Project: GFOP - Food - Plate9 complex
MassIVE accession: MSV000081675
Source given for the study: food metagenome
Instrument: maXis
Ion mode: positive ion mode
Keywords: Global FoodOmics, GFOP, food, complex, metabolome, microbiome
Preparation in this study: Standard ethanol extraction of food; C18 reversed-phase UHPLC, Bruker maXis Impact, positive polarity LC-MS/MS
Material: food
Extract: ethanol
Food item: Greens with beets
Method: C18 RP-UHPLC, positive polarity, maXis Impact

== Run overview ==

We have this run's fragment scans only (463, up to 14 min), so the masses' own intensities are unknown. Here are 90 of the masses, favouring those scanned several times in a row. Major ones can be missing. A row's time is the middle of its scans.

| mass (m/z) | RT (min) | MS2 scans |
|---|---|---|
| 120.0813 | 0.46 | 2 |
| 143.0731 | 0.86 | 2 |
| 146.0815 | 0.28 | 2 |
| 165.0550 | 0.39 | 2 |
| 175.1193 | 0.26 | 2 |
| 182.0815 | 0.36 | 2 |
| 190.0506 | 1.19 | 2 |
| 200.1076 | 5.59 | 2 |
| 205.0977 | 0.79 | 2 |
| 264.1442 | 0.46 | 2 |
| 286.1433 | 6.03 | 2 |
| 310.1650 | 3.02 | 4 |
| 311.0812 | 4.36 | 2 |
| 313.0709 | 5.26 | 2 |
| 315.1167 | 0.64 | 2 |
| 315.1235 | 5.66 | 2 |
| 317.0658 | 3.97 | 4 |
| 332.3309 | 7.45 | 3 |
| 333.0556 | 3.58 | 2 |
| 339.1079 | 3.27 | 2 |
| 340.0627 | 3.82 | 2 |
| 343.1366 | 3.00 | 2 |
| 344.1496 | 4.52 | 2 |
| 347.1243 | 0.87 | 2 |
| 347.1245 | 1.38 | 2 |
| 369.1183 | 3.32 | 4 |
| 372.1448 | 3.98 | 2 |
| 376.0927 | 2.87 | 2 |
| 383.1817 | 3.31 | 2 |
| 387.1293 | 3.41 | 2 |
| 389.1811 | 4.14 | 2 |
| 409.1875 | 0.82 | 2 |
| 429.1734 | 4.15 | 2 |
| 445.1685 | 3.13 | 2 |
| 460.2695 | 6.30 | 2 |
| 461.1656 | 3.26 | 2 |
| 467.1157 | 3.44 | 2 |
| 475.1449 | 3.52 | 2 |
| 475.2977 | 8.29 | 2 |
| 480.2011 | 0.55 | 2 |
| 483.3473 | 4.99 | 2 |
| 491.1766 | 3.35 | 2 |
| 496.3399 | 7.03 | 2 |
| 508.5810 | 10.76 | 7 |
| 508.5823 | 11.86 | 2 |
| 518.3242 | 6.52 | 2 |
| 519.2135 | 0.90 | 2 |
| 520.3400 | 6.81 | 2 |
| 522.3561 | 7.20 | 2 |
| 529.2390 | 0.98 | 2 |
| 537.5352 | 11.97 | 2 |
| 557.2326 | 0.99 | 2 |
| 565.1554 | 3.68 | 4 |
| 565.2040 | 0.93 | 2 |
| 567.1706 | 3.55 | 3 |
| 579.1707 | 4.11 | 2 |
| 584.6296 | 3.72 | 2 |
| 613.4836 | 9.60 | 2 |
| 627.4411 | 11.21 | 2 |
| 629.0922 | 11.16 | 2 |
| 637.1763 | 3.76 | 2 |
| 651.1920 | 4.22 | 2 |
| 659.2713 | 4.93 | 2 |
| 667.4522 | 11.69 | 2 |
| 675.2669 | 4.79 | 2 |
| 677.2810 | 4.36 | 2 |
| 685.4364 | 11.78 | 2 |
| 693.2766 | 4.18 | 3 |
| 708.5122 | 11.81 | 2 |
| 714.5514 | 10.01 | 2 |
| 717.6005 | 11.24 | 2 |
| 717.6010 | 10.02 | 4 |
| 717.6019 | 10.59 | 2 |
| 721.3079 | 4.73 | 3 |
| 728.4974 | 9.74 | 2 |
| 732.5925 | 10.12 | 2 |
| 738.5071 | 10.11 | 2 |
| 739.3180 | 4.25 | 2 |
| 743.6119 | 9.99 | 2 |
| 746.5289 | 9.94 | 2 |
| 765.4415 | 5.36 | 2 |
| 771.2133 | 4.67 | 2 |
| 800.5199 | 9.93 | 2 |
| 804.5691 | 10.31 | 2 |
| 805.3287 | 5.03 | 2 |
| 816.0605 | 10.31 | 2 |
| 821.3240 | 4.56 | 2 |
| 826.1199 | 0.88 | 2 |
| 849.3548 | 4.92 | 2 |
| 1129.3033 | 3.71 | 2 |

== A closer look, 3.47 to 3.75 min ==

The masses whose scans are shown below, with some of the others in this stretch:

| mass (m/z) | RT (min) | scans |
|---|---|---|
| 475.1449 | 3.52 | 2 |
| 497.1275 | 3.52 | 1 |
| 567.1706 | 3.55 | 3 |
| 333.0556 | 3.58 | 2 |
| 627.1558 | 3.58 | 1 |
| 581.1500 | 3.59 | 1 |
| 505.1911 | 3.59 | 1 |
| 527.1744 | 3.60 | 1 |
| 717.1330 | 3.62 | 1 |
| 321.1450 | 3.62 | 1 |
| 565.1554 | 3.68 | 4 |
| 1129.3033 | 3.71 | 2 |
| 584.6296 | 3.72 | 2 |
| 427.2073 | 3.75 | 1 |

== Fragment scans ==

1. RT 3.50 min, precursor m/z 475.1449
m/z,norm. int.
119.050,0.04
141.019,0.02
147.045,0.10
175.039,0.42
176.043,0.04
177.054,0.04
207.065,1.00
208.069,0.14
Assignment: Ion formula C20H27O13+; adduct and structure open. Class: Organooxygen compounds.
Fragment ions: 119.050: C8H7O+; 147.045: C9H7O2+; 175.039: C10H7O3+; 207.065: C11H11O4+

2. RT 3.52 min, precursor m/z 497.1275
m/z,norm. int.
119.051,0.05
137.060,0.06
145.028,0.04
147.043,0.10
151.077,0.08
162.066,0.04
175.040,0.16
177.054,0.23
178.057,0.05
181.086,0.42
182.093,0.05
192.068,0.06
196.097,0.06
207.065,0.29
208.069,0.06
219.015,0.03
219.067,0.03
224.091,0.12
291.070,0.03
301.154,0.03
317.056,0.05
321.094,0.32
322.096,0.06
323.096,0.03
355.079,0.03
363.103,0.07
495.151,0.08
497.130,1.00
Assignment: C20H26NaO13+; most likely C20H26O13 as [M+Na]+. No structure assigned.

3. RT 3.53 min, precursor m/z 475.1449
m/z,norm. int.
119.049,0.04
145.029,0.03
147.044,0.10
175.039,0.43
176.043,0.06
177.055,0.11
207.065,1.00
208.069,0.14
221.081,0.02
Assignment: Elutes with scan 2, and together they fit one molecule, C20H26O13, as [M+Na]+ there and [M+H]+ here. That would make the ion C20H27O13+.
Fragment ions: 147.044: C9H7O2+; 175.039: C10H7O3+; 177.055: C10H9O3+; 207.065: C11H11O4+

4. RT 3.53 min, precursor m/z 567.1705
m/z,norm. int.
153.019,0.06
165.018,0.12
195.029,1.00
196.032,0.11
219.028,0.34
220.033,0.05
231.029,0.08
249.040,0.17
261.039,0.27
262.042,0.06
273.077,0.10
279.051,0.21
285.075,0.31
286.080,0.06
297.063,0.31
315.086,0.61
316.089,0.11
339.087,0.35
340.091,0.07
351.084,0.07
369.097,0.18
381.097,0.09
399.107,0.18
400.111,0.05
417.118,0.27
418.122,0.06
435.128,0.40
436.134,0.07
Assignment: Tentatively O=C1CC(c2ccc(O)cc2)Oc2cc(O)c(C3OC(CO)C(O)C(O)C3OC3OCC(O)C(O)C3O)c(O)c21 or a related isomer (C26H30O14, [M+H]+). Class: Flavonoids.
Fragment ions: 153.019: C7H5O4+; 165.018: C8H5O4+; 195.029: C9H7O5+; 231.029: C12H7O5+; 249.040: C12H9O6+; 261.039: C13H9O6+; 273.077: C15H13O5+; 279.051: C13H11O7+; 315.086: C17H15O6+; 339.087: C19H15O6+; 369.097: C20H17O7+; 417.118: C21H21O9+; 435.128: C21H23O10+

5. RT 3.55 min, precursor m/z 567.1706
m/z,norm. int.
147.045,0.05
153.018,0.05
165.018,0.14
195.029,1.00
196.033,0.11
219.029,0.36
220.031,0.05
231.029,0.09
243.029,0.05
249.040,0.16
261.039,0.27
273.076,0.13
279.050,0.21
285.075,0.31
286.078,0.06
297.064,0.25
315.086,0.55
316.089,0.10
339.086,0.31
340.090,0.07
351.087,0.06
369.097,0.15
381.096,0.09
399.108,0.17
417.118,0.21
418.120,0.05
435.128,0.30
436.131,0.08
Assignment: Tentatively O=C1CC(c2ccc(O)cc2)Oc2cc(O)c(C3OC(CO)C(O)C(O)C3OC3OCC(O)C(O)C3O)c(O)c21 or a related isomer (C26H30O14, [M+H]+). Class: Flavonoids.
Fragment ions: 147.045: C9H7O2+; 153.018: C7H5O4+; 165.018: C8H5O4+; 195.029: C9H7O5+; 219.029: C11H7O5+; 231.029: C12H7O5+; 243.029: C13H7O5+; 249.040: C12H9O6+; 261.039: C13H9O6+; 273.076: C15H13O5+; 279.050: C13H11O7+; 339.086: C19H15O6+; 369.097: C20H17O7+; 399.108: C21H19O8+; 417.118: C21H21O9+; 435.128: C21H23O10+

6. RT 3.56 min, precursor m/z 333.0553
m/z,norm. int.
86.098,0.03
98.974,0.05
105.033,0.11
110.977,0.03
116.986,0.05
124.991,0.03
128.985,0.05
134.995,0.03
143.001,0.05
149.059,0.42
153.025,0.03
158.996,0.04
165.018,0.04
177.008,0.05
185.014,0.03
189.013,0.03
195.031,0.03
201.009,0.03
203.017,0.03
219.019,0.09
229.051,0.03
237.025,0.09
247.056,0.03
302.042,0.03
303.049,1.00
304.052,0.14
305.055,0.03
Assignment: Likely metal adduct ion.

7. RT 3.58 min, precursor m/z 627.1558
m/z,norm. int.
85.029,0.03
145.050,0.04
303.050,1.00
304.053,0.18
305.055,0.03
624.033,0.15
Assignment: Ion formula C27H31O17+; adduct and structure open. Class: Flavonoids.
Fragment ions: 303.050: C15H11O7+
Chance of each structure: Delphinidin 3,5-diglucoside, OCC1OC(Oc2cc3c(OC4OC(CO)C(O)C(O)C4O)cc(O)cc3[o+]c2-c2cc(O)c(O)c(O)c2)C(O)C(O)C1O as [M]+, p=18%; q-Gal-glu, O=c1c(OC2OC(CO)C(O)C(O)C2O)c(-c2ccc(O)c(O)c2)oc2cc(OC3OC(CO)C(O)C(O)C3O)cc(O)c12 as [M+H]+, p=8%; other, p=74%

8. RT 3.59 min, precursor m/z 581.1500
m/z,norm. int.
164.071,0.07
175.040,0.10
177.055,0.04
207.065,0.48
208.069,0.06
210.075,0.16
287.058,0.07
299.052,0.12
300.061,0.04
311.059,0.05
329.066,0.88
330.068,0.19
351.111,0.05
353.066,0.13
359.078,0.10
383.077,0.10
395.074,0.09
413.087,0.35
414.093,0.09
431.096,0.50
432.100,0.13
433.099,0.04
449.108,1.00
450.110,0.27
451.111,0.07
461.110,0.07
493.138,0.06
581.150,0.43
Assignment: Ion formula C26H29O15+; adduct and structure open. Class: Flavonoids.
Fragment ions: 175.040: C10H7O3+; 207.065: C11H11O4+; 329.066: C17H13O7+; 353.066: C19H13O7+; 359.078: C18H15O8+; 383.077: C20H15O8+; 413.087: C21H17O9+; 449.108: C21H21O11+; 461.110: C22H21O11+; 493.138: C23H25O12+ loss of C3H4O3; 581.150: C26H29O15+ (precursor)

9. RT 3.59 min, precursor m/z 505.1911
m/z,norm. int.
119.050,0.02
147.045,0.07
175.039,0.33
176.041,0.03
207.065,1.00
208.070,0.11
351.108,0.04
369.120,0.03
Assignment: Tentatively COc1cc(C=CC(=O)OCC2OC(OCC(O)C(C)(O)CO)C(O)C(O)C2O)cc(OC)c1O or a related isomer (C22H32O13, [M+H]+). Class: Fatty Acyls.
Fragment ions: 147.045: C9H7O2+; 175.039: C10H7O3+; 207.065: C11H11O4+
Chance of each structure for C22H32O13 [M+H]+: COc1cc(C=CC(=O)OCC2OC(OCC(O)C(C)(O)CO)C(O)C(O)C2O)cc(OC)c1O, p=25%; COc1cc(C=CC(=O)OCC2OC(OCC(C)(O)C(O)CO)C(O)C(O)C2O)cc(OC)c1O, p=10%; other, p=65%

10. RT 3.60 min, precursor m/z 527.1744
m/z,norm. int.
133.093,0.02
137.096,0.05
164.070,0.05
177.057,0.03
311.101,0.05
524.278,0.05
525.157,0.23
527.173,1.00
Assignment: Appears at about the same time as scan 9, and together they fit one molecule, C22H32O13, as [M+H]+ there and [M+Na]+ here. So this ion is probably C22H32NaO13+.

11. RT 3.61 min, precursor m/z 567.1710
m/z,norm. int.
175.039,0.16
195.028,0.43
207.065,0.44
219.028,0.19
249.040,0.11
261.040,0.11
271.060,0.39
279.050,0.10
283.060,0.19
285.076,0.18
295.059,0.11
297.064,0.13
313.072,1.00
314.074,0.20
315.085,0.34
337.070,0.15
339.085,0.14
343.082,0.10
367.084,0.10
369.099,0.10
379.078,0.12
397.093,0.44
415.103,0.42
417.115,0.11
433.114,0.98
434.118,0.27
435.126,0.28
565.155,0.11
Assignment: Tentatively O=C1CC(c2ccc(O)cc2)Oc2cc(O)c(C3OC(CO)C(O)C(O)C3OC3OCC(O)C(O)C3O)c(O)c21 or a related isomer (C26H30O14, [M+H]+). Class: Flavonoids. This scan alone may not settle the call.
Fragment ions: 175.039: C10H7O3+; 207.065: C11H11O4+; 249.040: C12H9O6+; 261.040: C13H9O6+; 271.060: C15H11O5+; 285.076: C16H13O5+; 313.072: C17H13O6+; 343.082: C18H15O7+; 369.099: C20H17O7+; 415.103: C21H19O9+; 433.114: C21H21O10+

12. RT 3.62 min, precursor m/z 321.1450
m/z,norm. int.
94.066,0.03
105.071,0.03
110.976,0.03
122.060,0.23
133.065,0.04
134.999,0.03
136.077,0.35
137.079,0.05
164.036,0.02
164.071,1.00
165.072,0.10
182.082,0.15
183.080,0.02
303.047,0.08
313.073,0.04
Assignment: Ion formula C16H21N2O5+; adduct and structure open.
Fragment ions: 122.060: C7H8NO+; 133.065: C9H9O+; 136.077: C8H10NO+; 164.071: C9H10NO2+; 182.082: C9H12NO3+

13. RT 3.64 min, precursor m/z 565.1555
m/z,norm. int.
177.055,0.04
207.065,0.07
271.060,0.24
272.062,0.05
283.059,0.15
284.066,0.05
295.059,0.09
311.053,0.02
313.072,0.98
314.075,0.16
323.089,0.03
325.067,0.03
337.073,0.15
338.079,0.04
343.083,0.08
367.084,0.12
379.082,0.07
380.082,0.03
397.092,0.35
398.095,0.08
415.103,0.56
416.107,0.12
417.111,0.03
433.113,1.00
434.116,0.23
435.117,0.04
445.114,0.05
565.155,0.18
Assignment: Ion formula C26H29O14+; adduct and structure open. Class: Flavonoids.
Fragment ions: 177.055: C10H9O3+; 207.065: C11H11O4+; 271.060: C15H11O5+; 313.072: C17H13O6+; 337.073: C19H13O6+; 343.083: C18H15O7+; 367.084: C20H15O7+; 397.092: C21H17O8+; 415.103: C21H19O9+; 433.113: C21H21O10+; 445.114: C22H21O10+; 565.155: C26H29O14+ (precursor)

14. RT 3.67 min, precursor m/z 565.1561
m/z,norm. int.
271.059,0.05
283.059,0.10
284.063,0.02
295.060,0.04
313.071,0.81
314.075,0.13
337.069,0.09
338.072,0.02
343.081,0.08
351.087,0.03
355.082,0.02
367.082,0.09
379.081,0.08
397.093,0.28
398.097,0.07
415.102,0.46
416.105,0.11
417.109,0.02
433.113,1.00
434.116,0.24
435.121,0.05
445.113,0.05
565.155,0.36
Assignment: Ion formula C26H29O14+; adduct and structure open. Class: Flavonoids.
Fragment ions: 313.071: C17H13O6+; 343.081: C18H15O7+; 367.082: C20H15O7+; 397.093: C21H17O8+; 415.102: C21H19O9+; 433.113: C21H21O10+; 445.113: C22H21O10+; 565.155: C26H29O14+ (precursor)

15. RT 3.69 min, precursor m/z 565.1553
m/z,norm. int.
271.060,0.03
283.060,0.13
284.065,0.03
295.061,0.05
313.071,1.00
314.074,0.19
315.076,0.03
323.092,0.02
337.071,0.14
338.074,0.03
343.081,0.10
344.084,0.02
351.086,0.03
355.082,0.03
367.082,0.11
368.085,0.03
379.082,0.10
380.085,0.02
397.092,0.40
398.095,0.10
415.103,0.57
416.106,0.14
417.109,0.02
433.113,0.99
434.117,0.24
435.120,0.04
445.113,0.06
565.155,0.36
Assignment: Ion formula C26H29O14+; adduct and structure open. Class: Flavonoids.
Fragment ions: 283.060: C16H11O5+; 295.061: C17H11O5+; 313.071: C17H13O6+; 337.071: C19H13O6+; 343.081: C18H15O7+; 367.082: C20H15O7+; 397.092: C21H17O8+; 415.103: C21H19O9+; 433.113: C21H21O10+; 445.113: C22H21O10+; 565.155: C26H29O14+ (precursor)

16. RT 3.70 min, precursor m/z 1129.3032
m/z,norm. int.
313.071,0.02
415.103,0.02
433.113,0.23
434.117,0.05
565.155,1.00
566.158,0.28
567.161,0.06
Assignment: Ion formula C52H57O28+; adduct and structure open. Much of the strong signal is not assigned to this ion.

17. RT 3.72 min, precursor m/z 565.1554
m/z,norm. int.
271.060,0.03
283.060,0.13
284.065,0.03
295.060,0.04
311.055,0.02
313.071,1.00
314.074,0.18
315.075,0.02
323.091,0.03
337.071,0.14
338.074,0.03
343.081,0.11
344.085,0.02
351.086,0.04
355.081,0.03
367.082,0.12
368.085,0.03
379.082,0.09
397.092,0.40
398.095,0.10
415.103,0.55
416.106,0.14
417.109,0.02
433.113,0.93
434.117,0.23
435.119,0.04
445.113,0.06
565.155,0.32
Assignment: Ion formula C26H29O14+; adduct and structure open. Class: Flavonoids.
Fragment ions: 283.060: C16H11O5+; 295.060: C17H11O5+; 313.071: C17H13O6+; 337.071: C19H13O6+; 343.081: C18H15O7+; 367.082: C20H15O7+; 397.092: C21H17O8+; 415.103: C21H19O9+; 433.113: C21H21O10+; 445.113: C22H21O10+; 565.155: C26H29O14+ (precursor)

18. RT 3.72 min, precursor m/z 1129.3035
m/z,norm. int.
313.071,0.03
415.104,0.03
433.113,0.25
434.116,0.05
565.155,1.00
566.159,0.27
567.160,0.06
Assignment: Ion formula C52H57O28+; adduct and structure open. Much of the strong signal is not assigned to this ion.

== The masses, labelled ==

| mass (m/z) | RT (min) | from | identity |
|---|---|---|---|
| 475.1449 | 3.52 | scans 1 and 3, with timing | probably [M+H]+ of the molecule that gives 497.1275 (C20H26O13) |
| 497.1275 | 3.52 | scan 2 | probably C20H26O13 [M+Na]+ |
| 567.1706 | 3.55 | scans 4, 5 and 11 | tentatively O=C1CC(c2ccc(O)cc2)Oc2cc(O)c(C3OC(CO)C(O)C(O)C3OC3OCC(O)C(O)C3O)c(O)c21 or an isomer, C26H30O14 [M+H]+ |
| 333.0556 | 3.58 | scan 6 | probably a metal adduct ion |
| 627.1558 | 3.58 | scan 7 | C27H31O17+ |
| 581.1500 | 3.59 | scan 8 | C26H29O15+ |
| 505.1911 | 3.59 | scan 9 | tentatively COc1cc(C=CC(=O)OCC2OC(OCC(O)C(C)(O)CO)C(O)C(O)C2O)cc(OC)c1O or an isomer, C22H32O13 [M+H]+ |
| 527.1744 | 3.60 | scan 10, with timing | probably [M+Na]+ of the molecule that gives 505.1911 (C22H32O13) |
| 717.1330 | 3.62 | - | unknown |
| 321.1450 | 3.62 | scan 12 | C16H21N2O5+ |
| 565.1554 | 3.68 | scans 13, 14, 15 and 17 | C26H29O14+ |
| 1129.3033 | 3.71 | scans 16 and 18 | probably C52H57O28+ (the spectrum may be mixed) |
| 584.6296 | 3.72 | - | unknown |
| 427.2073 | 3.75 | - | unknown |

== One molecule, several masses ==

- At 3.52 min, 2 masses probably come from one molecule, C20H26O13: 497.1275 [M+Na]+ and 475.1449 [M+H]+.
- At 3.59 min, 2 masses probably come from one molecule, tentatively COc1cc(C=CC(=O)OCC2OC(OCC(O)C(C)(O)CO)C(O)C(O)C2O)cc(OC)c1O or an isomer (C22H32O13): 505.1911 [M+H]+ and 527.1744 [M+Na]+.